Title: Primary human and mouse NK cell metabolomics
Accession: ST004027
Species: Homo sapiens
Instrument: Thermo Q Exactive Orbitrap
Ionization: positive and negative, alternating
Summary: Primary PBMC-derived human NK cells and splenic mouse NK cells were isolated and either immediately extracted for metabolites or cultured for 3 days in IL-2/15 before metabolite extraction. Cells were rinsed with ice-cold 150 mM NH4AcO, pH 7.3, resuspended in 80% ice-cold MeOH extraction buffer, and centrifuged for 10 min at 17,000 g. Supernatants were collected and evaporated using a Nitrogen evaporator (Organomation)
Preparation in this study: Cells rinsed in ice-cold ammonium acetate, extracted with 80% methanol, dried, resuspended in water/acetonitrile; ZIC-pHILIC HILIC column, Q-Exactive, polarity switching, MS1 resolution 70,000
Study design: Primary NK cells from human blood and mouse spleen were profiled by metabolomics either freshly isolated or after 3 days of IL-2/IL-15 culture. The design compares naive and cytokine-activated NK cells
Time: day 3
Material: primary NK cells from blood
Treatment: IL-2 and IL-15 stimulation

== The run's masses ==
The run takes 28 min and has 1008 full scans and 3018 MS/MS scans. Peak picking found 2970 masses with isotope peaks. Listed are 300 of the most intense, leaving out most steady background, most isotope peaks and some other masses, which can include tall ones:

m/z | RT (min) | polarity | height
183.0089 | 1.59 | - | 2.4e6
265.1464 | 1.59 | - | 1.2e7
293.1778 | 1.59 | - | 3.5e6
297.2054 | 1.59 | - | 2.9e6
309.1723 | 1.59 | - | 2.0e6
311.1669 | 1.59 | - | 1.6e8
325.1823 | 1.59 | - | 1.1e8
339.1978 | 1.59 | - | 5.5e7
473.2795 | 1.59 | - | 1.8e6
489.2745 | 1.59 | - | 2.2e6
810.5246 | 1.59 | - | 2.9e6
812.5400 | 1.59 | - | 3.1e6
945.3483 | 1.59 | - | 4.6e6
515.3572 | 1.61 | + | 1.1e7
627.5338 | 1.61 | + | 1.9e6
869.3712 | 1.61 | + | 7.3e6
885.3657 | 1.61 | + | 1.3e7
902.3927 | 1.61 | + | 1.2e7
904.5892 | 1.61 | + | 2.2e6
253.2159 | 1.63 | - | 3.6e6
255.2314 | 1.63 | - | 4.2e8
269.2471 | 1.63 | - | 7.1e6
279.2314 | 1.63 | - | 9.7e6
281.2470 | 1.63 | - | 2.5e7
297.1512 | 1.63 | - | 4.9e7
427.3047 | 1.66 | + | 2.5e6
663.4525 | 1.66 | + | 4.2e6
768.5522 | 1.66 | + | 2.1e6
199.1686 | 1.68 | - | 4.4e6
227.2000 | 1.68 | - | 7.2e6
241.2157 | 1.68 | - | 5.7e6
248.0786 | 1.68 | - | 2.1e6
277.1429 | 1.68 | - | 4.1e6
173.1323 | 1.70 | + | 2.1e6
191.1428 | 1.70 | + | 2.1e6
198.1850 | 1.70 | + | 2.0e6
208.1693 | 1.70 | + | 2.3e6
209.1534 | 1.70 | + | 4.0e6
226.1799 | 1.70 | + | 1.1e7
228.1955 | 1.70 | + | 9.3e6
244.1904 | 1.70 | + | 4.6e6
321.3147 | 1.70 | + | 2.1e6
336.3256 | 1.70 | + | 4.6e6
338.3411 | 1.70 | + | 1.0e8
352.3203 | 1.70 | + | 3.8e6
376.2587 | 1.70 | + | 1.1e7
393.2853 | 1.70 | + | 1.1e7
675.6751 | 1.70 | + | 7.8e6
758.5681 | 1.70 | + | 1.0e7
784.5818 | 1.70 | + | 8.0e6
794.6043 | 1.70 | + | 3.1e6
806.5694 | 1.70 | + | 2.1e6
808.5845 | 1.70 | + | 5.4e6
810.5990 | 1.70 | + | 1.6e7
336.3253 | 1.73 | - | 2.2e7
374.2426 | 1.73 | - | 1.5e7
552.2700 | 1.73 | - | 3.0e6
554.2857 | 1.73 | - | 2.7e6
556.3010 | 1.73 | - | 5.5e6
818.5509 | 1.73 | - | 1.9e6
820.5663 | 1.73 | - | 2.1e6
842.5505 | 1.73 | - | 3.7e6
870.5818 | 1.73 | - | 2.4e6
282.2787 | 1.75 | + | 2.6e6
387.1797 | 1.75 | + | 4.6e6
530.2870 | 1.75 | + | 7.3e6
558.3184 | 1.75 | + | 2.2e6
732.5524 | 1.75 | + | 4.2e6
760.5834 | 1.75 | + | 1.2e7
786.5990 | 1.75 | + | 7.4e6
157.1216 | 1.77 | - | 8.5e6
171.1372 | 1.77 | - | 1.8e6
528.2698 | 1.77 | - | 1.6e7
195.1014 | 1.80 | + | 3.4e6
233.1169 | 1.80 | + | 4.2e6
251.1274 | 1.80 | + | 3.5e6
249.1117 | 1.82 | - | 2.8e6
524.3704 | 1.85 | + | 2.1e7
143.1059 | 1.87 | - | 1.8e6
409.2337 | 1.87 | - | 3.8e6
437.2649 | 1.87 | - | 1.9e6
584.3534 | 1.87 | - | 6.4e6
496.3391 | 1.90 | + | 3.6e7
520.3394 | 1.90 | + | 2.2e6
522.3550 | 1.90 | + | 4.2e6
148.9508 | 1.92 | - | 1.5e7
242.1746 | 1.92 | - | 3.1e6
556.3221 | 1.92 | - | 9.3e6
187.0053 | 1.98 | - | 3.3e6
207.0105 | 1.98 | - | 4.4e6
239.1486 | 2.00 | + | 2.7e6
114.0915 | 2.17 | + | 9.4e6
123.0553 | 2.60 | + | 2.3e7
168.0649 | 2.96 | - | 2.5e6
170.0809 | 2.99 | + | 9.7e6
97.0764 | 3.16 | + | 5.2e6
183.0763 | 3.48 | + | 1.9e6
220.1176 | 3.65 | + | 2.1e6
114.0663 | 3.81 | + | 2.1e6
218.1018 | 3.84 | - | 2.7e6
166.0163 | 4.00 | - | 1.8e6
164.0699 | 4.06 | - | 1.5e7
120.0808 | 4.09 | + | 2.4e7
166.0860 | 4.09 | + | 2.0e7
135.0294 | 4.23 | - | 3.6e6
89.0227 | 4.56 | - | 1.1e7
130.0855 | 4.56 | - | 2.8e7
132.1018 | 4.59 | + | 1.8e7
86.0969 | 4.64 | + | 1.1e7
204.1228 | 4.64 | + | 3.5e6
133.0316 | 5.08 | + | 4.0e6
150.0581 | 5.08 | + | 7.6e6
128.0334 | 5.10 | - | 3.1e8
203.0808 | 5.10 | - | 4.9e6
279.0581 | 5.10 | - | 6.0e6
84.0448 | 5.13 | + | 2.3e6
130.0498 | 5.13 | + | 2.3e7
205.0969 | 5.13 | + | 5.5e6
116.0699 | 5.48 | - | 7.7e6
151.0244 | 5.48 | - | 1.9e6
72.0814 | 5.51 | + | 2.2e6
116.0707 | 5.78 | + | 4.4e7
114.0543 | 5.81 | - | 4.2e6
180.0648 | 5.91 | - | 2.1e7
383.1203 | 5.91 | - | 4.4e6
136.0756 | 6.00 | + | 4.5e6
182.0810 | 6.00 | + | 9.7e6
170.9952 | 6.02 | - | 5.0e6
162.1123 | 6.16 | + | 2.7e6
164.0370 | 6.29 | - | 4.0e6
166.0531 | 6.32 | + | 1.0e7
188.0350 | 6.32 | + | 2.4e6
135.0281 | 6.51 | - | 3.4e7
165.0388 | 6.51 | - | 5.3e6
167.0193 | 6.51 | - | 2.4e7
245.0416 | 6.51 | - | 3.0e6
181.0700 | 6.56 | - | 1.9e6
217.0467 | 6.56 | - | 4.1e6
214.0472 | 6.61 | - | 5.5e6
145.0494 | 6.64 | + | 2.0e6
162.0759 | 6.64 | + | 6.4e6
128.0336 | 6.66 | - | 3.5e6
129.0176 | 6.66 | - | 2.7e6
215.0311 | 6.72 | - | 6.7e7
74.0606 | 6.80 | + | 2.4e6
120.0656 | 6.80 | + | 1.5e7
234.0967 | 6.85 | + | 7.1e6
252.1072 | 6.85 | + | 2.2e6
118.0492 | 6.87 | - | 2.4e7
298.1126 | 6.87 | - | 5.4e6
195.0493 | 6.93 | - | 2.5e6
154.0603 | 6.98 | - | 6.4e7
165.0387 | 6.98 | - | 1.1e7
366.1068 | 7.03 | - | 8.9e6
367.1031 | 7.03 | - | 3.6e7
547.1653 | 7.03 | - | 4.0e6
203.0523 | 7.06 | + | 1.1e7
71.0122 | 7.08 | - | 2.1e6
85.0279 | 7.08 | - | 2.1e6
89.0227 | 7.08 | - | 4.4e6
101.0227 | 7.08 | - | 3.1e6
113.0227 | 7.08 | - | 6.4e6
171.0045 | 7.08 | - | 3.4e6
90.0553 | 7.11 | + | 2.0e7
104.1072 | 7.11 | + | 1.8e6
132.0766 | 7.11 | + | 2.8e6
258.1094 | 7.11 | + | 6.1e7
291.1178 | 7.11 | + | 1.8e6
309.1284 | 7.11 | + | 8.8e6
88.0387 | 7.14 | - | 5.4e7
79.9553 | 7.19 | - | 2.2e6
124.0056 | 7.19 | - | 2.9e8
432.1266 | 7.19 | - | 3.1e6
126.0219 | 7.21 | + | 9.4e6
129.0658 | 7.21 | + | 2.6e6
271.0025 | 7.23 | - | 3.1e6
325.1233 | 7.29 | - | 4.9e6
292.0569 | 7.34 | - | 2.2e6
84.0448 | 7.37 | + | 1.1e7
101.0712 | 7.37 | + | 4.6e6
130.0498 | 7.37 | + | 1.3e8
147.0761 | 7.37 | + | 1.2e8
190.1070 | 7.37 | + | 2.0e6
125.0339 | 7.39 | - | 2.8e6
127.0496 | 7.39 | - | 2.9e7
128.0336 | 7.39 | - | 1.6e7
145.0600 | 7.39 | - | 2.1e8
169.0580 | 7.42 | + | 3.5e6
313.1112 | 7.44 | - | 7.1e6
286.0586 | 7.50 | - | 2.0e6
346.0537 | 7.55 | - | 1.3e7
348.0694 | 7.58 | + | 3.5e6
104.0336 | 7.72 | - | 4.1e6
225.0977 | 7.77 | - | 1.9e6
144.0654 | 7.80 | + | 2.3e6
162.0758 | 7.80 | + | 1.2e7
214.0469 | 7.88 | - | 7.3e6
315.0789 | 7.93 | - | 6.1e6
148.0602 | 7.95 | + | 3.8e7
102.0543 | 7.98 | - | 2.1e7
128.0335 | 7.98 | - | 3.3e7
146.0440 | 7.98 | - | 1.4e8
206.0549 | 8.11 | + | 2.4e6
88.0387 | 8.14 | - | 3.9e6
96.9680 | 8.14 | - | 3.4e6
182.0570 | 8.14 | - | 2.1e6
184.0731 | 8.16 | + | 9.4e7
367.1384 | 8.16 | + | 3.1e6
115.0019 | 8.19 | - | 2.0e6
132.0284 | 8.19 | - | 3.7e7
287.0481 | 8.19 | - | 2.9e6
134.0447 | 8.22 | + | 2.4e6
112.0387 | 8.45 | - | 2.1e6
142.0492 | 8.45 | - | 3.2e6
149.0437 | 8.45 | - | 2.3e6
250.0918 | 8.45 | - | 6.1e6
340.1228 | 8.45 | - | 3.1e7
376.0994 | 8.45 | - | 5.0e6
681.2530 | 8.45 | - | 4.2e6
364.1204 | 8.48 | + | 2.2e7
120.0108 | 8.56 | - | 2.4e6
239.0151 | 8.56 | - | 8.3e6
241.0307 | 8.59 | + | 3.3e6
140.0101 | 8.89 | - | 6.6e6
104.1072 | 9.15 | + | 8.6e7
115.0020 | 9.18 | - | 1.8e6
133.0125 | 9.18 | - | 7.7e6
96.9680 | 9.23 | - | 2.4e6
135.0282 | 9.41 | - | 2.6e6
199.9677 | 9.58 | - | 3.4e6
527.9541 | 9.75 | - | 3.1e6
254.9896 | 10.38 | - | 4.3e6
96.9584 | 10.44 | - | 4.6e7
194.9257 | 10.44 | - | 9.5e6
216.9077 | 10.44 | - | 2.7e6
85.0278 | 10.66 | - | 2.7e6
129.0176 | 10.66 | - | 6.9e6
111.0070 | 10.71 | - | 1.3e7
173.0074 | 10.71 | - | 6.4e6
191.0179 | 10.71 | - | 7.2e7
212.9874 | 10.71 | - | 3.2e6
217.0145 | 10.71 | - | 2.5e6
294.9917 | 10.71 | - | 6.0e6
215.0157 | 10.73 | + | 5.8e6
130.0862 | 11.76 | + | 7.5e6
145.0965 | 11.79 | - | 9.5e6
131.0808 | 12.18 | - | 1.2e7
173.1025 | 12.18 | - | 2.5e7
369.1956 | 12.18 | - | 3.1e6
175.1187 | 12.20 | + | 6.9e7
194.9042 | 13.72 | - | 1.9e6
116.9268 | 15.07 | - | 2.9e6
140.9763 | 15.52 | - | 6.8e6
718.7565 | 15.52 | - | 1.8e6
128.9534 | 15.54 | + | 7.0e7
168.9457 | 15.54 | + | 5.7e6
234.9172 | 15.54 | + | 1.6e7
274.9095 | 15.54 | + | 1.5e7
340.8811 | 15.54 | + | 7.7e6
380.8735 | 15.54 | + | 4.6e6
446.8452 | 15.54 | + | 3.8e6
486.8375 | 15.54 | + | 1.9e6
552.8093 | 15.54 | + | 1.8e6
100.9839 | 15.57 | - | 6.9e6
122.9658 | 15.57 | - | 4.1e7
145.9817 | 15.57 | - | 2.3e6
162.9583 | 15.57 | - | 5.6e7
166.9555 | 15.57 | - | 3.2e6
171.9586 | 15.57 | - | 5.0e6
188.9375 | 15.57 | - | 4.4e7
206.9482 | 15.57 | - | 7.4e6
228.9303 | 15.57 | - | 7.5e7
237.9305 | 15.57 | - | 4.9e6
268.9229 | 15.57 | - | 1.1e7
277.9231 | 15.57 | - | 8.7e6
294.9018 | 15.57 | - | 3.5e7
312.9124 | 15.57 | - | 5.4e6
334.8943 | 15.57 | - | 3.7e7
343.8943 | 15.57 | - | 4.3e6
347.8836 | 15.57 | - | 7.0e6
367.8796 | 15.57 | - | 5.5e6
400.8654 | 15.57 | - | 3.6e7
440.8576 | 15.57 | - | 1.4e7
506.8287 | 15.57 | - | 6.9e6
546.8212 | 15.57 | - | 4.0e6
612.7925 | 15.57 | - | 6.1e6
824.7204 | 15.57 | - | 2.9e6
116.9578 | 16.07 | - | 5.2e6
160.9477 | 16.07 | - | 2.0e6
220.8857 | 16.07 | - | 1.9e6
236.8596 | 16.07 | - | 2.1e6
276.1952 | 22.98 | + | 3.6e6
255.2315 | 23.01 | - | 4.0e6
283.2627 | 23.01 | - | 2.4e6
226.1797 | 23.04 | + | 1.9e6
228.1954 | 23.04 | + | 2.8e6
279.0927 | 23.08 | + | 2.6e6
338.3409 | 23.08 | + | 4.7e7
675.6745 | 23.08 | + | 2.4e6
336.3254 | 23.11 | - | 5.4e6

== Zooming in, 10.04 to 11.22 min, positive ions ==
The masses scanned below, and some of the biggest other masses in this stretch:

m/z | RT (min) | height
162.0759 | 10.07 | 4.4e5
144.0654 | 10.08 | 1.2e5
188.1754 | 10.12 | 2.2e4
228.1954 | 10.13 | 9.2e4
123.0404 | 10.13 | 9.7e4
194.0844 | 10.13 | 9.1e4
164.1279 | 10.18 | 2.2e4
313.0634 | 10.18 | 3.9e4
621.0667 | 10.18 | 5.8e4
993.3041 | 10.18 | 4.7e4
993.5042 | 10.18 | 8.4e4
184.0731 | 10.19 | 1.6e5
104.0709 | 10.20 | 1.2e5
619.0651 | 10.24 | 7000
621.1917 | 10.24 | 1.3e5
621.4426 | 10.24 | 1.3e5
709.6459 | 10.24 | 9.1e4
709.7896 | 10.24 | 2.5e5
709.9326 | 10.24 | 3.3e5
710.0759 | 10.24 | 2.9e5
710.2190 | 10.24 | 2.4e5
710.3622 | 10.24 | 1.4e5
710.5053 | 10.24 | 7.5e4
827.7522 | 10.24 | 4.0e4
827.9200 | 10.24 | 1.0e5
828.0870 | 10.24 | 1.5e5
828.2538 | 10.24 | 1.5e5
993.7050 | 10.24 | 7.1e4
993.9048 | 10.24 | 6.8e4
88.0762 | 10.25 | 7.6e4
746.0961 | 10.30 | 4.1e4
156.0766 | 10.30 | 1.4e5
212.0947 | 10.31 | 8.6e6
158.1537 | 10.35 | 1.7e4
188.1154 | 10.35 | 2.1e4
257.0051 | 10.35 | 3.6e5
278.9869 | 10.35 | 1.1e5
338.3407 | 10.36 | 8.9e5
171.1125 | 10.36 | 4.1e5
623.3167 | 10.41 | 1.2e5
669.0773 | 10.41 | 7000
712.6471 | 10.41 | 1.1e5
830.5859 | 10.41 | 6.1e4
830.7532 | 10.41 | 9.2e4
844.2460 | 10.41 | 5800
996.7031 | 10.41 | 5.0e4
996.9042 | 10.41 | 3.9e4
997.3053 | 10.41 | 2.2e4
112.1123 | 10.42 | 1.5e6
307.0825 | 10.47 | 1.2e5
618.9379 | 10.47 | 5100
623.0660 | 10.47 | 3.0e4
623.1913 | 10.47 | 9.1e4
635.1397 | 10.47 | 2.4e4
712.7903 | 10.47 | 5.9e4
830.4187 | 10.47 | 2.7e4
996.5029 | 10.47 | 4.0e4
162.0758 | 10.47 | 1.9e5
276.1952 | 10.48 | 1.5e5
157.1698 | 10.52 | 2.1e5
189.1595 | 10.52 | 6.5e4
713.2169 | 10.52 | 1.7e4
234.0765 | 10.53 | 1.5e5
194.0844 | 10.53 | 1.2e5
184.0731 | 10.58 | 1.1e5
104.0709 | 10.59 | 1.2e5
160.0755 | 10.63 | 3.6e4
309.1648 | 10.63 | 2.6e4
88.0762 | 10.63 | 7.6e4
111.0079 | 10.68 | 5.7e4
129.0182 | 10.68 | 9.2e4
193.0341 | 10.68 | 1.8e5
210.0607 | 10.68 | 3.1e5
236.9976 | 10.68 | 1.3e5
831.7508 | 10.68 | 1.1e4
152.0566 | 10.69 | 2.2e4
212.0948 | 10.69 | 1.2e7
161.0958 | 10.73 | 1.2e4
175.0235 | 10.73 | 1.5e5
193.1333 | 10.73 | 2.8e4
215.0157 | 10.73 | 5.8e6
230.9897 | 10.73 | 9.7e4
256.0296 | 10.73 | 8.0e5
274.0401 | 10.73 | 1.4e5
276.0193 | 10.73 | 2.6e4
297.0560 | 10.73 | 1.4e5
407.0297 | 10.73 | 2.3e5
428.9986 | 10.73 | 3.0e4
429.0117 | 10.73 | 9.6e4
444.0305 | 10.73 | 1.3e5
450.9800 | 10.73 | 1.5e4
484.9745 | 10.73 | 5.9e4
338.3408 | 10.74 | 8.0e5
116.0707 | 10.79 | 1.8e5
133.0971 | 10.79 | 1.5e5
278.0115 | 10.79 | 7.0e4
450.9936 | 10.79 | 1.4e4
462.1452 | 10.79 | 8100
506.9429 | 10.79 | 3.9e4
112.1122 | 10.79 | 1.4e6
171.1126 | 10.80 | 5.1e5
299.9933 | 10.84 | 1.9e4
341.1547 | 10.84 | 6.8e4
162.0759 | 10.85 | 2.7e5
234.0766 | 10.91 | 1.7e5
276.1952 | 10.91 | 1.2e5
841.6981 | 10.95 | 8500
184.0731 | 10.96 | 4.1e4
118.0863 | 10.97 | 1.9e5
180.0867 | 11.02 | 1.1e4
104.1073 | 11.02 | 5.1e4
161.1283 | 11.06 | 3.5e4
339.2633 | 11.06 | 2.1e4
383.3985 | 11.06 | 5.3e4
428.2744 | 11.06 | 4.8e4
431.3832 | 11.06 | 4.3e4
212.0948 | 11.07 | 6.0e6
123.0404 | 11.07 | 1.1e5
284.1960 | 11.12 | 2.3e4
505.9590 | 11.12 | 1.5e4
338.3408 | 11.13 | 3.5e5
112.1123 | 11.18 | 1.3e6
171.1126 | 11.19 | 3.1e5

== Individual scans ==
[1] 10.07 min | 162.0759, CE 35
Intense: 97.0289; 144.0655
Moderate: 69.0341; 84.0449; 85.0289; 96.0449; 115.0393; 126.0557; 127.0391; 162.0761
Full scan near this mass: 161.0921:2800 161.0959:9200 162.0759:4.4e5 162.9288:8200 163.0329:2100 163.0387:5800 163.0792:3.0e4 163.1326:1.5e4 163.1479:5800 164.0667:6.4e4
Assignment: The ion is C6H12NO4+. Estimated probability 1.00.
Peaks:
- 69.0341 C4H5O+ loss of C2H7NO3
- 84.0449 C4H6NO+ loss of C2H6O3
- 85.0289 C4H5O2+ loss of C2H7NO2
- 96.0449 C5H6NO+
- 97.0289 C5H5O2+
- 115.0393 C5H7O3+ loss of CH5NO
- 126.0557 C6H8NO2+ loss of 2 H2O
- 127.0391 C6H7O3+ loss of H2O + NH3
- 144.0655 C6H10NO3+ loss of H2O
- 162.0761 C6H12NO4+ precursor

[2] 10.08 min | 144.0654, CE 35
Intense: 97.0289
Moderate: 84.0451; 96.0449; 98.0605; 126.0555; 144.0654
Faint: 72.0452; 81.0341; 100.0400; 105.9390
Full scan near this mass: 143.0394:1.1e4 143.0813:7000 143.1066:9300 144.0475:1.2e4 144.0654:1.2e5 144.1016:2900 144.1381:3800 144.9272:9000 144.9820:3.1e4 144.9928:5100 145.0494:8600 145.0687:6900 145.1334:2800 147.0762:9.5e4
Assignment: The ion is C6H10NO3+. Estimated probability 0.99.
Peaks:
- 72.0452 C3H6NO+ loss of C3H4O2
- 81.0341 C5H5O+ loss of CH5NO2
- 84.0451 C4H6NO+ loss of C2H4O2
- 96.0449 C5H6NO+ loss of CH4O2
- 97.0289 C5H5O2+ loss of CH5NO
- 98.0605 C5H8NO+ loss of CH2O2
- 100.0400 C4H6NO2+ loss of C2H4O
- 126.0555 C6H8NO2+ loss of H2O
- 144.0654 C6H10NO3+ precursor

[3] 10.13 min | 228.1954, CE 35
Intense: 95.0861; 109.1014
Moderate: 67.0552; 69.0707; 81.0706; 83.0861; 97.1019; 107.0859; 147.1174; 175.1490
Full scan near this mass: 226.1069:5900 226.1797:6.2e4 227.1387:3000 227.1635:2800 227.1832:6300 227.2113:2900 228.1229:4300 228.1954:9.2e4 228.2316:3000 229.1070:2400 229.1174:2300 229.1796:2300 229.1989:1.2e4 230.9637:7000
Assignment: The ion is C13H26NO2+. Estimated probability 1.00.
Peaks:
- 67.0552 C5H7+ loss of C8H19NO2
- 69.0707 C5H9+ loss of C8H17NO2
- 81.0706 C6H9+ loss of C7H17NO2
- 83.0861 C6H11+ loss of C7H15NO2
- 95.0861 C7H11+ loss of C6H15NO2
- 97.1019 C7H13+ loss of C6H13NO2
- 107.0859 C8H11+
- 109.1014 C8H13+ loss of C5H13NO2
- 147.1174 C11H15+
- 175.1490 C13H19+ loss of 2 H2O + NH3

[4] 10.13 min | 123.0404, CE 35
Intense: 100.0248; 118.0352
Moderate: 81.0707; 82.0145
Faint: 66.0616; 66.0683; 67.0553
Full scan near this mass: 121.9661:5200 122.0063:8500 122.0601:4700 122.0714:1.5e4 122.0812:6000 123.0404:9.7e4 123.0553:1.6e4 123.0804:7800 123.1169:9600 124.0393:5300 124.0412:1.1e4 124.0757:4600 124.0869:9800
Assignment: Probably not a sample metabolite as such: magnesium adduct ion, MgC4H7N2O+. Estimated probability 0.92.

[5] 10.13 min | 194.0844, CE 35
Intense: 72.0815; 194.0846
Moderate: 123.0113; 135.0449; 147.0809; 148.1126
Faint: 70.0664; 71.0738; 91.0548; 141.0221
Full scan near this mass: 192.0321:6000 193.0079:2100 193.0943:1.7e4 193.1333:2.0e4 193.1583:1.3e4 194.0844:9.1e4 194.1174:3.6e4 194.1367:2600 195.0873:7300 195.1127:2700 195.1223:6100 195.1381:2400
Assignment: [M+H-H2O]+ of C7H17NO4S; a weak lead is 3-[2-hydroxypropyl(methyl)amino]propane-1-sulfonic acid, CC(O)CN(C)CCCS(=O)(=O)O or something close to it. Estimated probability 0.50.
Peaks:
- 70.0664 C4H8N+ loss of C3H8O3S
- 72.0815 C4H10N+ loss of C3H6O3S
- 91.0548 C7H7+
- 123.0113 C3H7O3S+ loss of C4H9N
- 194.0846 C7H16NO3S+ precursor
Ranked candidates for C7H17NO4S [M+H-H2O]+:
- 3-[2-hydroxypropyl(methyl)amino]propane-1-sulfonic acid, CC(O)CN(C)CCCS(=O)(=O)O: 27%
- C[N+](C)(CCO)CCCS(=O)(=O)[O-]: 3%
- something else: 70%

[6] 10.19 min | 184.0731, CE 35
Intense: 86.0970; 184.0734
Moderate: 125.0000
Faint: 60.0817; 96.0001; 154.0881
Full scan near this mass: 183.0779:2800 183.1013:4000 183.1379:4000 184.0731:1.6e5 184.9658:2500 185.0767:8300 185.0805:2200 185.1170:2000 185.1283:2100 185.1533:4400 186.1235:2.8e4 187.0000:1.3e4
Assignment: Likely Phosphocholine, C[N+](C)(C)CCOP(=O)([O-])O (C5H15NO4P, [M]+). Estimated probability 0.71.
Peaks:
- 60.0817 C3H10N+ protonated trimethylamine
- 86.0970 C5H12N+ loss of H3PO4
- 125.0000 C2H6O4P+ loss of C3H9N
- 184.0734 C5H15NO4P+ precursor
Ranked candidates for C5H14NO4P [M]+:
- Phosphocholine, C[N+](C)(C)CCOP(=O)([O-])O: 71%
- something else: 29%

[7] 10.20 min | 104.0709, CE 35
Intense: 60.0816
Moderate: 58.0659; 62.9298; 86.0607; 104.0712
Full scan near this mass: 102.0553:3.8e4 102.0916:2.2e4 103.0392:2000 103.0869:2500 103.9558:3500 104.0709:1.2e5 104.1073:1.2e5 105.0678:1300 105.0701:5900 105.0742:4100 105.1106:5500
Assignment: Ion C4H10NO2+, likely [M+H]+ of C4H9NO2; structure open. Estimated probability 0.73. The spectrum may be mixed.
Peaks:
- 58.0659 C3H8N+ loss of CH2O2
- 60.0816 C3H10N+ loss of CO2
- 86.0607 C4H8NO+ loss of H2O
- 104.0712 C4H10NO2+ precursor
Ranked candidates:
- 4-(aminomethyl)oxetan-2-ol, NCC1CC(O)O1 as [M+H]+: 11%
- gamma-Butyrolactone, O=C1CCCO1 as [M+NH4]+: 5%
- 1-amino-1-hydroxybutan-2-one, CCC(=O)C(N)O as [M+H]+: 4%
- propylcarbamic acid, CCCNC(=O)O as [M+H]+: 4%
- something else: 76%

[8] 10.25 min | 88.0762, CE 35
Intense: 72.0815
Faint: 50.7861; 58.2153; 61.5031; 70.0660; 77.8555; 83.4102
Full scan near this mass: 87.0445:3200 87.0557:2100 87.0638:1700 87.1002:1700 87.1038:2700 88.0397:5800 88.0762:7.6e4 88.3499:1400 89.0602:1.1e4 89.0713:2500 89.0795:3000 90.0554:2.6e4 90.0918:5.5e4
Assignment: The ion is C4H10NO+.

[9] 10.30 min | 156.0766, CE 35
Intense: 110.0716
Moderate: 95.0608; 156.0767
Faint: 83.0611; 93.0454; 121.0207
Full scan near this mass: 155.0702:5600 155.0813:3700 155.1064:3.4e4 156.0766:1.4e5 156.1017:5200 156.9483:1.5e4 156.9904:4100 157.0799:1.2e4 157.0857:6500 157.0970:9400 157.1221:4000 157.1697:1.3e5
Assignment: [M+H]+ of C6H9N3O2; probably histidine, NC(Cc1c[nH]cn1)C(=O)O or a near isomer. Estimated probability 0.78.
Peaks:
- 95.0608 C5H7N2+ loss of CH3NO2
- 110.0716 C5H8N3+ loss of CH2O2
- 156.0767 C6H10N3O2+ precursor
Ranked candidates for C6H9N3O2 [M+H]+:
- histidine, NC(Cc1c[nH]cn1)C(=O)O: 45%
- something else: 55%

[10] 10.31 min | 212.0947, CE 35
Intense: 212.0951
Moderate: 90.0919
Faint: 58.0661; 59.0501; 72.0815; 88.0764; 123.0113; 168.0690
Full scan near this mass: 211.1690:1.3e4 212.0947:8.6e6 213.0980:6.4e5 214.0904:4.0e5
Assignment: The ion is C7H18NO4S+. Estimated probability 1.00. Class: Organic sulfonic acids and derivatives.
Peaks:
- 58.0661 C3H8N+ loss of C4H10O4S
- 59.0501 C3H7O+ loss of C4H11NO3S
- 72.0815 C4H10N+ loss of C3H8O4S
- 88.0764 C4H10NO+ loss of C3H8O3S
- 90.0919 C4H12NO+ loss of C3H6O3S
- 123.0113 C3H7O3S+ loss of C4H11NO
- 168.0690 C5H14NO3S+ loss of C2H4O
- 212.0951 C7H18NO4S+ precursor

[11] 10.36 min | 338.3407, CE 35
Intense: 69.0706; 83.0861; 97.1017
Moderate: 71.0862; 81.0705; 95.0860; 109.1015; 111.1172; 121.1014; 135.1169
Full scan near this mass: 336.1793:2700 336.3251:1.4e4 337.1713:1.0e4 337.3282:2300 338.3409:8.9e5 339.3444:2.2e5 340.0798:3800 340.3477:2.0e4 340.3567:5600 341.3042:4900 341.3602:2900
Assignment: Ion C22H44NO+, likely [M+H]+ of C22H43NO; structure open. Estimated probability 0.95. Class: Fatty Acyls.
Peaks:
- 69.0706 C5H9+
- 71.0862 C5H11+
- 81.0705 C6H9+
- 83.0861 C6H11+
- 95.0860 C7H11+
- 97.1017 C7H13+
- 109.1015 C8H13+
- 111.1172 C8H15+
- 121.1014 C9H13+
- 135.1169 C10H15+

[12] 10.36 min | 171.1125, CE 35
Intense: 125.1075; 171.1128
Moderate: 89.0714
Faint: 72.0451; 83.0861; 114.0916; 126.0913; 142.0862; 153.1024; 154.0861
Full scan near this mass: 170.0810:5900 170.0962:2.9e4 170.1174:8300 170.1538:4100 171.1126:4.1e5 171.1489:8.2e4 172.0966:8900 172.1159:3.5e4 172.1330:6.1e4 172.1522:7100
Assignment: The ion is C8H15N2O2+. Estimated probability 0.99.
Peaks:
- 72.0451 C3H6NO+ loss of C5H9NO
- 89.0714 C3H9N2O+ loss of C5H6O
- 114.0916 C6H12NO+ loss of C2H3NO
- 125.1075 C7H13N2+ loss of CH2O2
- 126.0913 C7H12NO+ loss of CH3NO
- 142.0862 C7H12NO2+ loss of CH3N
- 154.0861 C8H12NO2+ loss of NH3
- 171.1128 C8H15N2O2+ precursor

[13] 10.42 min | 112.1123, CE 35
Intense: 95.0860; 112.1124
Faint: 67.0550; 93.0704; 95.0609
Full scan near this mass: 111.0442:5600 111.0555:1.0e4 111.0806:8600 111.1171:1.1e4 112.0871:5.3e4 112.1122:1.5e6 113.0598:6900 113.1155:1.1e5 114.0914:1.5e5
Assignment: The ion is C7H14N+. Estimated probability 1.00.
Peaks:
- 67.0550 C5H7+ loss of C2H7N
- 95.0860 C7H11+ loss of NH3
- 112.1124 C7H14N+ precursor

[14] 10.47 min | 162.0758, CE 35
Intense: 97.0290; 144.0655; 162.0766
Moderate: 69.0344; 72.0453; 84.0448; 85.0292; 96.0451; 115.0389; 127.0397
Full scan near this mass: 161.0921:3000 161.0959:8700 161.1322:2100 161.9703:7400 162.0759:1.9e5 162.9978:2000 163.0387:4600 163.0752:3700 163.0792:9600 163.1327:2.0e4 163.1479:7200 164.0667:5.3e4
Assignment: The ion is C6H12NO4+. Estimated probability 1.00.
Peaks:
- 69.0344 C4H5O+ loss of C2H7NO3
- 72.0453 C3H6NO+ loss of C3H6O3
- 84.0448 C4H6NO+ loss of C2H6O3
- 85.0292 C4H5O2+ loss of C2H7NO2
- 96.0451 C5H6NO+
- 97.0290 C5H5O2+
- 115.0389 C5H7O3+ loss of CH5NO
- 127.0397 C6H7O3+ loss of H2O + NH3
- 144.0655 C6H10NO3+ loss of H2O
- 162.0766 C6H12NO4+ precursor

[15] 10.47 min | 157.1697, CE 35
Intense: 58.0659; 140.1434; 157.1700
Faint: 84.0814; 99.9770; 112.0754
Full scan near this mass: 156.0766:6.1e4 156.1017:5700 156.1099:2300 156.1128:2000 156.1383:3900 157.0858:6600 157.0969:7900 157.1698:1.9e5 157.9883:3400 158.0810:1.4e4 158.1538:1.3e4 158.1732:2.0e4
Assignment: [M+H]+ of C9H20N2; best candidate, uncertain: 4-Amino-2,2,6,6-tetramethylpyridine, CC1(C)CC(N)CC(C)(C)N1. Estimated probability 0.65. Class: Piperidines.
Peaks:
- 58.0659 C3H8N+ loss of C6H13N
- 84.0814 C5H10N+ loss of C4H11N
- 140.1434 C9H18N+ loss of NH3
- 157.1700 C9H21N2+ precursor
Ranked candidates for C9H20N2 [M+H]+:
- 4-Amino-2,2,6,6-tetramethylpyridine, CC1(C)CC(N)CC(C)(C)N1: 65%
- something else: 35%

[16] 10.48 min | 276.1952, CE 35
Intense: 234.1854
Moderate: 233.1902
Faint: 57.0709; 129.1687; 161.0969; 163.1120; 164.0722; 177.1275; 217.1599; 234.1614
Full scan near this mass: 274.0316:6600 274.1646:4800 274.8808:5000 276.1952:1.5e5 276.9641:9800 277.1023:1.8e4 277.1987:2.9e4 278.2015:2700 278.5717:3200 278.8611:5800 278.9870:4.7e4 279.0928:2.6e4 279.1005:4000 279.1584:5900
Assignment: The ion is C17H26NO2+. Estimated probability 0.99.
Peaks:
- 57.0709 C4H9+
- 161.0969 C11H13O+ loss of C6H13NO
- 177.1275 C12H17O+ loss of C5H9NO
- 233.1902 C16H25O+ loss of HNCO
- 234.1854 C15H24NO+ loss of C2H2O

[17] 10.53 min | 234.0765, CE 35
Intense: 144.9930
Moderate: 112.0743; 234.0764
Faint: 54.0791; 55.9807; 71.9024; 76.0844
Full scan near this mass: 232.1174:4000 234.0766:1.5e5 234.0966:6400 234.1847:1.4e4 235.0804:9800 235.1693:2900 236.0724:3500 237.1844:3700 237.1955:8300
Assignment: The ion is C7H17NNaO4S+. Another ion of the same compound would help confirm this. Estimated probability 0.98.
Peaks:
- 112.0743 C4H11NNaO+ loss of C3H6O3S
- 144.9930 C3H6NaO3S+ loss of C4H11NO
- 234.0764 C7H17NNaO4S+ precursor

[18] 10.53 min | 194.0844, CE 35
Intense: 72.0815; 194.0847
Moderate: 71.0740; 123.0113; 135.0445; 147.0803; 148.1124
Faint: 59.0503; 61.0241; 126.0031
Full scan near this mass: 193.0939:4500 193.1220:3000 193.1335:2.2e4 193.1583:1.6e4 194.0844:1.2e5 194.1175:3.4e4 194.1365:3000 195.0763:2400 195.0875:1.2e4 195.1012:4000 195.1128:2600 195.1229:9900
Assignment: [M+H-H2O]+ of C7H17NO4S; a weak lead is 3-[2-hydroxypropyl(methyl)amino]propane-1-sulfonic acid, CC(O)CN(C)CCCS(=O)(=O)O or something close to it. Estimated probability 0.50.
Peaks:
- 72.0815 C4H10N+ loss of C3H6O3S
- 123.0113 C3H7O3S+ loss of C4H9N
- 194.0847 C7H16NO3S+ precursor
Ranked candidates for C7H17NO4S [M+H-H2O]+:
- 3-[2-hydroxypropyl(methyl)amino]propane-1-sulfonic acid, CC(O)CN(C)CCCS(=O)(=O)O: 27%
- C[N+](C)(CCO)CCCS(=O)(=O)[O-]: 3%
- something else: 70%

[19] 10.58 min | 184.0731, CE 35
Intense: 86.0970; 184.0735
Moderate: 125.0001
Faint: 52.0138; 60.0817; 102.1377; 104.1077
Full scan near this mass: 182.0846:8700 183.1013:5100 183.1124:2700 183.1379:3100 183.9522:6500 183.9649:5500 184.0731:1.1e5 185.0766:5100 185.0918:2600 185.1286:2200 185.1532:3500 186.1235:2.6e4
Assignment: Likely Phosphocholine, C[N+](C)(C)CCOP(=O)([O-])O (C5H15NO4P, [M]+). Estimated probability 0.71.
Peaks:
- 60.0817 C3H10N+ protonated trimethylamine
- 86.0970 C5H12N+ loss of H3PO4
- 104.1077 C5H14NO+ choline
- 125.0001 C2H6O4P+ loss of C3H9N
- 184.0735 C5H15NO4P+ precursor
Ranked candidates for C5H14NO4P [M]+:
- Phosphocholine, C[N+](C)(C)CCOP(=O)([O-])O: 71%
- something else: 29%

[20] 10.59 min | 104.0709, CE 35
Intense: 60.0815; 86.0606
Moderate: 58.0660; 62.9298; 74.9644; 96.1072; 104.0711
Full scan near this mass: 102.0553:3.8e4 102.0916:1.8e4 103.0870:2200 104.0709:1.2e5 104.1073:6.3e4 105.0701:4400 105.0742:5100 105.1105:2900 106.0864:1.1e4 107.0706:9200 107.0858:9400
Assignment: [M+H]+ of C4H9NO2; probably 3-aminoisobutanoic acid, CC(CN)C(=O)O or a near isomer. Estimated probability 0.81.
Peaks:
- 58.0660 C3H8N+ loss of CH2O2
- 60.0815 C3H10N+ loss of CO2
- 86.0606 C4H8NO+ loss of H2O
- 104.0711 C4H10NO2+ precursor
Ranked candidates for C4H9NO2 [M+H]+:
- 3-aminoisobutanoic acid, CC(CN)C(=O)O: 35%
- something else: 65%

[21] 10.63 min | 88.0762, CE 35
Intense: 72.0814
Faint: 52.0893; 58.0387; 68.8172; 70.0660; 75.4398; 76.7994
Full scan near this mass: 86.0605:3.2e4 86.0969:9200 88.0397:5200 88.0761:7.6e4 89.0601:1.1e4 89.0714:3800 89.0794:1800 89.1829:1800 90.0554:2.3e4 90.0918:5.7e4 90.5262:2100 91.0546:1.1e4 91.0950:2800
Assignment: The ion is C4H10NO+. This scan alone may not settle the call.

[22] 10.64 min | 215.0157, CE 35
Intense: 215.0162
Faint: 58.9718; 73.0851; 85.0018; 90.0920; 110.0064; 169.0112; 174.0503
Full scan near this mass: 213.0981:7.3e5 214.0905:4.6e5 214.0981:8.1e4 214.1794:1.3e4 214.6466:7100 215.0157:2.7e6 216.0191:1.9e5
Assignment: Ion formula probably C6H8NaO7+.

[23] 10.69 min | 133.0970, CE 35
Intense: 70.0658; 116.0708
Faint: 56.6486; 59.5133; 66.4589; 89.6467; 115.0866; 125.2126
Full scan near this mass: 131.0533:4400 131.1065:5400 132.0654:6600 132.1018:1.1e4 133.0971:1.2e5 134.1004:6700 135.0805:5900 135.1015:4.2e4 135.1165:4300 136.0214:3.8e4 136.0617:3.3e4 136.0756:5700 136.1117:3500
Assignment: Likely Ornithine, NCCCC(N)C(=O)O (C5H12N2O2, [M+H]+). Estimated probability 0.83. Class: Carboxylic acids and derivatives.
Peaks:
- 70.0658 C4H8N+ loss of CH5NO2
- 116.0708 C5H10NO2+ loss of NH3
Ranked candidates for C5H12N2O2 [M+H]+:
- Ornithine, NCCCC(N)C(=O)O: 83%
- something else: 17%

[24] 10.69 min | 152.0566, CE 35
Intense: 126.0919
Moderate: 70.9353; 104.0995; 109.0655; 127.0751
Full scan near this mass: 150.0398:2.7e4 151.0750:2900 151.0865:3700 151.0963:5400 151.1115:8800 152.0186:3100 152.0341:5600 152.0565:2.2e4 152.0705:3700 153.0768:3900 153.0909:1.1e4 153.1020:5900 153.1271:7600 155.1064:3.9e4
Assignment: Ion formula probably C5H6N5O+. Much of the strong signal is not assigned to this ion.

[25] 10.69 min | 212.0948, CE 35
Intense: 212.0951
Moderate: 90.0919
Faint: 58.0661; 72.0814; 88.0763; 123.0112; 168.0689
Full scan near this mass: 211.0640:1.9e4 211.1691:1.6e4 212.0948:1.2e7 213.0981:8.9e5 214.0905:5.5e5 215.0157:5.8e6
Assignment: The ion is C7H18NO4S+. Estimated probability 1.00. Class: Organic sulfonic acids and derivatives.
Peaks:
- 58.0661 C3H8N+ loss of C4H10O4S
- 72.0814 C4H10N+ loss of C3H8O4S
- 88.0763 C4H10NO+ loss of C3H8O3S
- 90.0919 C4H12NO+ loss of C3H6O3S
- 123.0112 C3H7O3S+ loss of C4H11NO
- 168.0689 C5H14NO3S+ loss of C2H4O
- 212.0951 C7H18NO4S+ precursor

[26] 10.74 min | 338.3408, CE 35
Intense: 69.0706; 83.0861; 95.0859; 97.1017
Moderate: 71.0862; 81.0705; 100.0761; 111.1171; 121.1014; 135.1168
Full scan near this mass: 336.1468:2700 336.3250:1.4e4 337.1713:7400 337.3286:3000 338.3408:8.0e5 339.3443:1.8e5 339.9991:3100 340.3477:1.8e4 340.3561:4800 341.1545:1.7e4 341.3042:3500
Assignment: Ion C22H44NO+, likely [M+H]+ of C22H43NO; structure open. Estimated probability 0.94. Class: Fatty Acyls.
Peaks:
- 69.0706 C5H9+
- 71.0862 C5H11+
- 81.0705 C6H9+
- 83.0861 C6H11+
- 95.0859 C7H11+
- 97.1017 C7H13+
- 100.0761 C5H10NO+
- 111.1171 C8H15+
- 121.1014 C9H13+
- 135.1168 C10H15+

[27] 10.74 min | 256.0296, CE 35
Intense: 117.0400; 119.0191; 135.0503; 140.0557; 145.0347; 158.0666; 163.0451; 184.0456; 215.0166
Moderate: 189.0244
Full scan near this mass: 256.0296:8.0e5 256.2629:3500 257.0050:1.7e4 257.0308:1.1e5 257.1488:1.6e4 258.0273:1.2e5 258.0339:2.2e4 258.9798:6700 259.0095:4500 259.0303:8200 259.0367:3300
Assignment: No confident match or formula.

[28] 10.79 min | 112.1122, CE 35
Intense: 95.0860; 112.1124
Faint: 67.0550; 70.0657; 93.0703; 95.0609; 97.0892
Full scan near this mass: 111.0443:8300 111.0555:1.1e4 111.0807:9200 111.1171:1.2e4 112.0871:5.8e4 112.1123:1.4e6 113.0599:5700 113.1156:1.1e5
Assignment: The ion is C7H14N+. Estimated probability 1.00.
Peaks:
- 67.0550 C5H7+ loss of C2H7N
- 95.0860 C7H11+ loss of NH3
- 112.1124 C7H14N+ precursor

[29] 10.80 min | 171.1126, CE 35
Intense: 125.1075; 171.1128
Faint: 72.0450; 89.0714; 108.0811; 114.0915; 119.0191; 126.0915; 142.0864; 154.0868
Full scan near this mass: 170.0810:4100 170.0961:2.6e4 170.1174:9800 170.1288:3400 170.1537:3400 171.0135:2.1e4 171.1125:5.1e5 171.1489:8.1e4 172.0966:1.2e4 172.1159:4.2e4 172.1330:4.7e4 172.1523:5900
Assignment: The ion is C8H15N2O2+. Estimated probability 0.99.
Peaks:
- 72.0450 C3H6NO+ loss of C5H9NO
- 89.0714 C3H9N2O+ loss of C5H6O
- 108.0811 C7H10N+ loss of CH5NO2
- 114.0915 C6H12NO+ loss of C2H3NO
- 125.1075 C7H13N2+ loss of CH2O2
- 126.0915 C7H12NO+ loss of CH3NO
- 142.0864 C7H12NO2+ loss of CH3N
- 154.0868 C8H12NO2+ loss of NH3
- 171.1128 C8H15N2O2+ precursor

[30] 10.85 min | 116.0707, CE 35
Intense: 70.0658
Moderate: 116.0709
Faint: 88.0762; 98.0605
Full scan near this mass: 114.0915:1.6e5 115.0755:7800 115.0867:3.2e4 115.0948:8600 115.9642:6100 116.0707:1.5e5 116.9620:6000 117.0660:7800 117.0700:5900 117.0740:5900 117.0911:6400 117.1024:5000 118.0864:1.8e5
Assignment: Elutes with scan 23, and the two masses fit one molecule, C5H12N2O2, as [M+H]+ there and [M+H-NH3]+ here. From this scan alone: [M+H]+ of C5H9NO2; best candidate, uncertain: Proline, O=C(O)C1CCCN1. Estimated probability 0.61. Class: Carboxylic acids and derivatives.
Peaks:
- 70.0658 C4H8N+ loss of CH2O2
- 116.0709 C5H10NO2+ precursor
Ranked candidates for C5H9NO2 [M+H]+:
- Proline, O=C(O)C1CCCN1: 61%
- something else: 39%

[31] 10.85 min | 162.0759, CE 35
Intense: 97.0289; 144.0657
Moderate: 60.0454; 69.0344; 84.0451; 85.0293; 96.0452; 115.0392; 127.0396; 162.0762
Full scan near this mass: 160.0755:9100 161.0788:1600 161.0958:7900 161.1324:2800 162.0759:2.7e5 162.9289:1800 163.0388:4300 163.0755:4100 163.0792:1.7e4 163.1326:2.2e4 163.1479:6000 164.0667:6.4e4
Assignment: The ion is C6H12NO4+. Estimated probability 1.00.
Peaks:
- 60.0454 C2H6NO+ loss of C4H6O3
- 69.0344 C4H5O+ loss of C2H7NO3
- 84.0451 C4H6NO+ loss of C2H6O3
- 85.0293 C4H5O2+ loss of C2H7NO2
- 96.0452 C5H6NO+
- 97.0289 C5H5O2+
- 115.0392 C5H7O3+ loss of CH5NO
- 127.0396 C6H7O3+ loss of H2O + NH3
- 144.0657 C6H10NO3+ loss of H2O
- 162.0762 C6H12NO4+ precursor

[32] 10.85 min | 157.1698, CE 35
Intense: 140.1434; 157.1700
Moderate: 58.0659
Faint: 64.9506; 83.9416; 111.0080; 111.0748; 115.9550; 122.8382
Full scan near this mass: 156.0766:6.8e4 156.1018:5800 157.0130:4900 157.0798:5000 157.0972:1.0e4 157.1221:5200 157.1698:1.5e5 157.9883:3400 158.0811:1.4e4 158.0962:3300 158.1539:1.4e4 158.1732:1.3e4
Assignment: [M+H]+ of C9H20N2; best candidate, uncertain: 4-Amino-2,2,6,6-tetramethylpyridine, CC1(C)CC(N)CC(C)(C)N1. Estimated probability 0.64. Class: Piperidines.
Peaks:
- 58.0659 C3H8N+ loss of C6H13N
- 140.1434 C9H18N+ loss of NH3
- 157.1700 C9H21N2+ precursor
Ranked candidates for C9H20N2 [M+H]+:
- 4-Amino-2,2,6,6-tetramethylpyridine, CC1(C)CC(N)CC(C)(C)N1: 64%
- something else: 36%

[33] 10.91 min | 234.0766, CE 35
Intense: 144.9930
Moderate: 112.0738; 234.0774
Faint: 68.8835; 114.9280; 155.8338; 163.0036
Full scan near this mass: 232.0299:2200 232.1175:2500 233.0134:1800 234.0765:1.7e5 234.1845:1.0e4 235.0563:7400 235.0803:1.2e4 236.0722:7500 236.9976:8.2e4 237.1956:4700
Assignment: [M+Na]+ of C7H17NO4S; best candidate, uncertain: C[N+](C)(CCO)CCCS(=O)(=O)[O-]. Estimated probability 0.51.
Peaks:
- 112.0738 C4H11NNaO+ loss of C3H6O3S
- 144.9930 C3H6NaO3S+ loss of C4H11NO
- 163.0036 C3H8NaO4S+ loss of C4H9N
- 234.0774 C7H17NNaO4S+ precursor
Ranked candidates for C7H17NO4S [M+Na]+:
- C[N+](C)(CCO)CCCS(=O)(=O)[O-]: 51%
- something else: 49%

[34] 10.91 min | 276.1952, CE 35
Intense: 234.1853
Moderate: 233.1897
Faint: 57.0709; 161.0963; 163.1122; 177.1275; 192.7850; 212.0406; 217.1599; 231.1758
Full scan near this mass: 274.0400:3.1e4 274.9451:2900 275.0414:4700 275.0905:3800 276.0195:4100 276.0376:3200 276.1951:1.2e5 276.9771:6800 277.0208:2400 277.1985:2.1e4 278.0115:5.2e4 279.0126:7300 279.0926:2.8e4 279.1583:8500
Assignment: The ion is C17H26NO2+. Estimated probability 0.99.
Peaks:
- 57.0709 C4H9+
- 161.0963 C11H13O+ loss of C6H13NO
- 177.1275 C12H17O+ loss of C5H9NO
- 233.1897 C16H25O+ loss of HNCO
- 234.1853 C15H24NO+ loss of C2H2O

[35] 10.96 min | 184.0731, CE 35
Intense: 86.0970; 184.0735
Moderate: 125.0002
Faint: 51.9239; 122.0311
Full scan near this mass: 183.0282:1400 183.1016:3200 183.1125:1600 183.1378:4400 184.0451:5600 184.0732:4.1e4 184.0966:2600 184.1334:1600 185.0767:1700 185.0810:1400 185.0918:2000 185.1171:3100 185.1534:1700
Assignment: The ion is C5H15NO4P+. Estimated probability 0.93.
Peaks:
- 86.0970 C5H12N+ loss of H3PO4
- 125.0002 C2H6O4P+ loss of C3H9N
- 184.0735 C5H15NO4P+ precursor

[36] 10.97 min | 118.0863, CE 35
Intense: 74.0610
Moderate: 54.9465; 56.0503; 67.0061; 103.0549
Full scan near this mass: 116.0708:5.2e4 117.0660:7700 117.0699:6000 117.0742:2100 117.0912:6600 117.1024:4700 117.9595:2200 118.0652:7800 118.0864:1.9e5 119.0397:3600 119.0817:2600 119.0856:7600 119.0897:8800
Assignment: The ion is C5H12NO2+. Estimated probability 0.95.
Peaks:
- 56.0503 C3H6N+ loss of C2H6O2
- 74.0610 C3H8NO+ loss of C2H4O

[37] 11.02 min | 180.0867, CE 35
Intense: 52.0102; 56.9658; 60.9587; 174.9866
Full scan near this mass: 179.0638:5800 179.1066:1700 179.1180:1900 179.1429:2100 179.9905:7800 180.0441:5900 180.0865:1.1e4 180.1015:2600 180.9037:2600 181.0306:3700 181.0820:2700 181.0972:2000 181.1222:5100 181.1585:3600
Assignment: Ion formula probably C6H14NO5+. Much of the strong signal is not assigned to this ion. The spectrum may be mixed.

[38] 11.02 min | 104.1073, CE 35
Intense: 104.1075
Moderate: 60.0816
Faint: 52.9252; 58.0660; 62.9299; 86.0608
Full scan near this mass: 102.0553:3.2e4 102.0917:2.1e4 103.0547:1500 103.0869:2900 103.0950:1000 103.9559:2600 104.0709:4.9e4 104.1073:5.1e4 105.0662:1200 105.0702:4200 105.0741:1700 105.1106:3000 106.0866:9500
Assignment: [M]+ of C5H14NO; a weak lead is Choline, C[N+](C)(C)CCO or something close to it. Estimated probability 0.57. Class: Organonitrogen compounds. The spectrum may be mixed.
Peaks:
- 58.0660 C3H8N+ loss of C2H6O
- 60.0816 C3H10N+ loss of C2H4O
- 104.1075 C5H14NO+ precursor
Ranked candidates for C5H14NO [M]+:
- Choline, C[N+](C)(C)CCO: 49%
- something else: 51%

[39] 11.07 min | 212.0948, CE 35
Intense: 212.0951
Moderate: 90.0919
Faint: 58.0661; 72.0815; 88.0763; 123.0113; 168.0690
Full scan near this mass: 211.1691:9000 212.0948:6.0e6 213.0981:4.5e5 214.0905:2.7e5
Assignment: The ion is C7H18NO4S+. Estimated probability 1.00. Class: Organic sulfonic acids and derivatives.
Peaks:
- 58.0661 C3H8N+ loss of C4H10O4S
- 72.0815 C4H10N+ loss of C3H8O4S
- 88.0763 C4H10NO+ loss of C3H8O3S
- 90.0919 C4H12NO+ loss of C3H6O3S
- 123.0113 C3H7O3S+ loss of C4H11NO
- 168.0690 C5H14NO3S+ loss of C2H4O
- 212.0951 C7H18NO4S+ precursor

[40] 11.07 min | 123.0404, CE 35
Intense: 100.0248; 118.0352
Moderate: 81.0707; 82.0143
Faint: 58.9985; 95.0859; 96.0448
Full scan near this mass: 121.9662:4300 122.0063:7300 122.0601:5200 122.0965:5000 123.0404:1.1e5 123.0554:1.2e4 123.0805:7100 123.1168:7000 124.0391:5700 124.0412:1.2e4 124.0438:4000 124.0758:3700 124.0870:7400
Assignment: Probably not a sample metabolite as such: magnesium adduct ion, MgC4H7N2O+. Estimated probability 0.92.

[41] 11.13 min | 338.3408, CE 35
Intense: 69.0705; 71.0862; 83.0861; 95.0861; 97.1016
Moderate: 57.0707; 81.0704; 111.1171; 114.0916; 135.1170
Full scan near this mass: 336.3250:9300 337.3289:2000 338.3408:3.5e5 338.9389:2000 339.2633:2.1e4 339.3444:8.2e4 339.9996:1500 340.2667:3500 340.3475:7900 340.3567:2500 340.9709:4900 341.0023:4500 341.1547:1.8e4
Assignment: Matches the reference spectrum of FA 22:1 amide: C22H43NO, ion [M+H]+. The chain is known only by its carbons and double bonds. Compound class: fatty acid amide.
Peaks:
- 57.0707 C4H9+
- 69.0705 C5H9+
- 71.0862 C5H11+
- 81.0704 C6H9+
- 83.0861 C6H11+
- 95.0861 C7H11+
- 97.1016 C7H13+
- 111.1171 C8H15+
- 114.0916 C6H12NO+
- 135.1170 C10H15+

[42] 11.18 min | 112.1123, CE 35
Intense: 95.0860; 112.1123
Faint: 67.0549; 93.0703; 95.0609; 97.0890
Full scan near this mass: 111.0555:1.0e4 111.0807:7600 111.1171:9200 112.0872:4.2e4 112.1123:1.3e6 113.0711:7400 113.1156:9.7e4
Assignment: The ion is C7H14N+. Estimated probability 1.00.
Peaks:
- 67.0549 C5H7+ loss of C2H7N
- 95.0860 C7H11+ loss of NH3
- 112.1123 C7H14N+ precursor

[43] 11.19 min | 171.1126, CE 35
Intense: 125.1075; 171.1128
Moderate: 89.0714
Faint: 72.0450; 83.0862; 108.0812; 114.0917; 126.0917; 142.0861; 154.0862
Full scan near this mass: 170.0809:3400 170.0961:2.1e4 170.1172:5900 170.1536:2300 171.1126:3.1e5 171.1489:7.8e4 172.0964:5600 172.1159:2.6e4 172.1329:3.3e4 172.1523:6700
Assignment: The ion is C8H15N2O2+. Estimated probability 0.99.
Peaks:
- 72.0450 C3H6NO+ loss of C5H9NO
- 89.0714 C3H9N2O+ loss of C5H6O
- 108.0812 C7H10N+ loss of CH5NO2
- 114.0917 C6H12NO+ loss of C2H3NO
- 125.1075 C7H13N2+ loss of CH2O2
- 126.0917 C7H12NO+ loss of CH3NO
- 142.0861 C7H12NO2+ loss of CH3N
- 154.0862 C8H12NO2+ loss of NH3
- 171.1128 C8H15N2O2+ precursor

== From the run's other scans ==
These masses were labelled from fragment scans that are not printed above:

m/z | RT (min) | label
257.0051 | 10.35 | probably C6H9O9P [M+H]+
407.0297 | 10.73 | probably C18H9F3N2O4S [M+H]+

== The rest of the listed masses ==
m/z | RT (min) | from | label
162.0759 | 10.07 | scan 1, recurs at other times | C6H12NO4+ (perhaps background, or a peak's tail)
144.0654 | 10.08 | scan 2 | C6H10NO3+
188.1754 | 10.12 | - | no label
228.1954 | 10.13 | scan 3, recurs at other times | C13H26NO2+ (perhaps background, or a peak's tail)
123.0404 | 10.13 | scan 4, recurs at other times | probably a magnesium adduct ion (perhaps background, or a peak's tail)
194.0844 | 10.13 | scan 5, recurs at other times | tentatively 3-[2-hydroxypropyl(methyl)amino]propane-1-sulfonic acid or an isomer, C7H17NO4S [M+H-H2O]+, usually a lab contaminant (perhaps background, or a peak's tail)
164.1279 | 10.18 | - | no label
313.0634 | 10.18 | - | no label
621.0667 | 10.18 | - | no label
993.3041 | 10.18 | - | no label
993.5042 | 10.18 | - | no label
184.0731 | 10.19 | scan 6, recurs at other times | likely Phosphocholine, C5H15NO4P [M]+ (perhaps background, or a peak's tail)
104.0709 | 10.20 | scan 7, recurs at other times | probably C4H9NO2 [M+H]+ (the spectrum may be mixed) (perhaps background, or a peak's tail)
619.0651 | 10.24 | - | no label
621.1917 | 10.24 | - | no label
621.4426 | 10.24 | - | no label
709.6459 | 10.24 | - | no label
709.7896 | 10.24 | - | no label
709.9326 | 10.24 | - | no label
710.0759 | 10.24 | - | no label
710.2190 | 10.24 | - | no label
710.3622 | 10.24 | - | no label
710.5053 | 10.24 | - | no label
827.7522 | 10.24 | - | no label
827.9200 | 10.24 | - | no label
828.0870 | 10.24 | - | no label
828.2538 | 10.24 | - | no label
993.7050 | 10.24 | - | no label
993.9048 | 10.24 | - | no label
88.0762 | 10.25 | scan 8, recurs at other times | probably C4H10NO+ (perhaps background, or a peak's tail)
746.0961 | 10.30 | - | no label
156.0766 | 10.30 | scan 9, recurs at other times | likely histidine or an isomer, C6H9N3O2 [M+H]+ (perhaps background, or a peak's tail)
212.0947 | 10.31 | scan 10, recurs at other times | C7H18NO4S+ (perhaps background, or a peak's tail)
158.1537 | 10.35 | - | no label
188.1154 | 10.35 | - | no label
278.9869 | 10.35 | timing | probably [M+Na]+ of the molecule that gives 257.0051 (C6H9O9P)
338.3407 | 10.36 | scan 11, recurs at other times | probably C22H43NO [M+H]+ (perhaps background, or a peak's tail)
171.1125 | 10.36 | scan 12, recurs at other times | C8H15N2O2+ (perhaps background, or a peak's tail)
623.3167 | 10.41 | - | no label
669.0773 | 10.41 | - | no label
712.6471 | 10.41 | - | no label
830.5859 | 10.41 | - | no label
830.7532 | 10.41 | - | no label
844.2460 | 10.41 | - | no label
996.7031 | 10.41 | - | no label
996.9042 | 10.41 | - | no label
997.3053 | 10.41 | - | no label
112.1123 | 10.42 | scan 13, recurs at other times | C7H14N+ (perhaps background, or a peak's tail)
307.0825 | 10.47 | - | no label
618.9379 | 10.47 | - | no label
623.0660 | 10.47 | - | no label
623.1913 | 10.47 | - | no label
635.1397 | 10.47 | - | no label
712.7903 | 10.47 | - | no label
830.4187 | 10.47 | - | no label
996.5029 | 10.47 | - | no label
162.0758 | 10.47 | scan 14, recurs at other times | C6H12NO4+ (perhaps background, or a peak's tail)
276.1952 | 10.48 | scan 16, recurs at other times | C17H26NO2+ (perhaps background, or a peak's tail)
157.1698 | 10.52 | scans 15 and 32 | tentatively 4-Amino-2,2,6,6-tetramethylpyridine, C9H20N2 [M+H]+, usually a lab contaminant
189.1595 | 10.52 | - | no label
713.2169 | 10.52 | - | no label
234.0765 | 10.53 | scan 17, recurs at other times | probably C7H17NNaO4S+ (perhaps background, or a peak's tail)
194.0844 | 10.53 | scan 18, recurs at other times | tentatively 3-[2-hydroxypropyl(methyl)amino]propane-1-sulfonic acid or an isomer, C7H17NO4S [M+H-H2O]+, usually a lab contaminant (perhaps background, or a peak's tail)
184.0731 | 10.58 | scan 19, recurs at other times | likely Phosphocholine, C5H15NO4P [M]+ (perhaps background, or a peak's tail)
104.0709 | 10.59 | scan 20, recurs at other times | likely 3-aminoisobutanoic acid or an isomer, C4H9NO2 [M+H]+ (perhaps background, or a peak's tail)
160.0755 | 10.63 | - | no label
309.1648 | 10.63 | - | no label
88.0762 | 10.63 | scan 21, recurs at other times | probably C4H10NO+ (perhaps background, or a peak's tail)
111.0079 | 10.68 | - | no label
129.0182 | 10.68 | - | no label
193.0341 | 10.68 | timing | probably [M+H]+ of the molecule that gives 215.0157 (tentatively C6H8O7)
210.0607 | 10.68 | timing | probably [M+NH4]+ of the molecule that gives 215.0157 (tentatively C6H8O7)
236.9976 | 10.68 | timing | probably [M+2Na-H]+ of the molecule that gives 215.0157 (tentatively C6H8O7)
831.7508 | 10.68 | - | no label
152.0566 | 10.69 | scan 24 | tentatively C5H6N5O+ (the spectrum may be mixed)
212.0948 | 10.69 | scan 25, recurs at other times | C7H18NO4S+ (perhaps background, or a peak's tail)
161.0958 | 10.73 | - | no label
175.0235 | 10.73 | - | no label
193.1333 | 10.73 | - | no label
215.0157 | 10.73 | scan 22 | tentatively C6H8NaO7+, which with 193.0341, 210.0607, 230.9897 and 236.9976 fits [M+Na]+ of C6H8O7
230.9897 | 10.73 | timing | probably [M+K]+ of the molecule that gives 215.0157 (tentatively C6H8O7)
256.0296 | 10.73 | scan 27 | no label
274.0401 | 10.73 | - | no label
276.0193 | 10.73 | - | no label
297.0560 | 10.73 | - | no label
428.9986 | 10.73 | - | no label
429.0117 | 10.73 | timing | probably [M+Na]+ of the molecule that gives 407.0297 (C18H9F3N2O4S)
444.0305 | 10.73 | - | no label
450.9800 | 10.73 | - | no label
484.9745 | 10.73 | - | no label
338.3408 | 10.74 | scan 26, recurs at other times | probably C22H43NO [M+H]+ (perhaps background, or a peak's tail)
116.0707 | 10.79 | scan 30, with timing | tentatively Proline, C5H9NO2 [M+H]+, though it may just be [M+H-NH3]+ of the molecule that gives 133.0971 (likely Ornithine)
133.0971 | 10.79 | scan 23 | likely Ornithine, C5H12N2O2 [M+H]+
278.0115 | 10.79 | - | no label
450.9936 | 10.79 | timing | probably [M+2Na-H]+ of the molecule that gives 407.0297 (C18H9F3N2O4S)
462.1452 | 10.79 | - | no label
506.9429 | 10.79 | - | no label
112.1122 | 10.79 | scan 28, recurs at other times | C7H14N+ (perhaps background, or a peak's tail)
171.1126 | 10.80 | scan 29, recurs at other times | C8H15N2O2+ (perhaps background, or a peak's tail)
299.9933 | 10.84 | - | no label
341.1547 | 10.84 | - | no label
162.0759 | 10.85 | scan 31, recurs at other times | C6H12NO4+ (perhaps background, or a peak's tail)
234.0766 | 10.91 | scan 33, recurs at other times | tentatively C[N+](C)(CCO)CCCS(=O)(=O)[O-], C7H17NO4S [M+Na]+, usually a lab contaminant (perhaps background, or a peak's tail)
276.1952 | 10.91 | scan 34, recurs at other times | C17H26NO2+ (perhaps background, or a peak's tail)
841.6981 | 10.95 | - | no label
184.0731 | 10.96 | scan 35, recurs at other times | C5H15NO4P+ (perhaps background, or a peak's tail)
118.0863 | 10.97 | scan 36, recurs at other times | C5H12NO2+ (perhaps background, or a peak's tail)
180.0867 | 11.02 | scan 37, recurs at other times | tentatively C6H14NO5+ (the spectrum may be mixed) (perhaps background, or a peak's tail)
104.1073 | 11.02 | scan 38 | tentatively Choline or an isomer, C5H14NO [M]+ (the spectrum may be mixed)
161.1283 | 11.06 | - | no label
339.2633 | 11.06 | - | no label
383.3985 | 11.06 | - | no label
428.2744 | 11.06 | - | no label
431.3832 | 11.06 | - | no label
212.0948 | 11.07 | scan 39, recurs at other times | C7H18NO4S+ (perhaps background, or a peak's tail)
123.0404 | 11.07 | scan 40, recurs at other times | probably a magnesium adduct ion (perhaps background, or a peak's tail)
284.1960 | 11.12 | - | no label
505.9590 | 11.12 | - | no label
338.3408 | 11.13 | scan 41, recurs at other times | putatively FA 22:1 amide, C22H43NO [M+H]+, usually a lab contaminant (perhaps background, or a peak's tail)
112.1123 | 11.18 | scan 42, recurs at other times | C7H14N+ (perhaps background, or a peak's tail)
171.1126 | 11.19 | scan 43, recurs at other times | C8H15N2O2+ (perhaps background, or a peak's tail)

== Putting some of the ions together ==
- At 10.35 min, 2 masses probably come from one molecule, C6H9O9P: 257.0051 [M+H]+ and 278.9869 [M+Na]+.
- At 10.73 min, 3 masses probably come from one molecule, C18H9F3N2O4S: 407.0297 [M+H]+, 429.0117 [M+Na]+ and 450.9936 [M+2Na-H]+.
- At 10.73 min, 5 masses probably come from one molecule, C6H8O7: 215.0157 [M+Na]+, 193.0341 [M+H]+, 210.0607 [M+NH4]+, 230.9897 [M+K]+ and 236.9976 [M+2Na-H]+.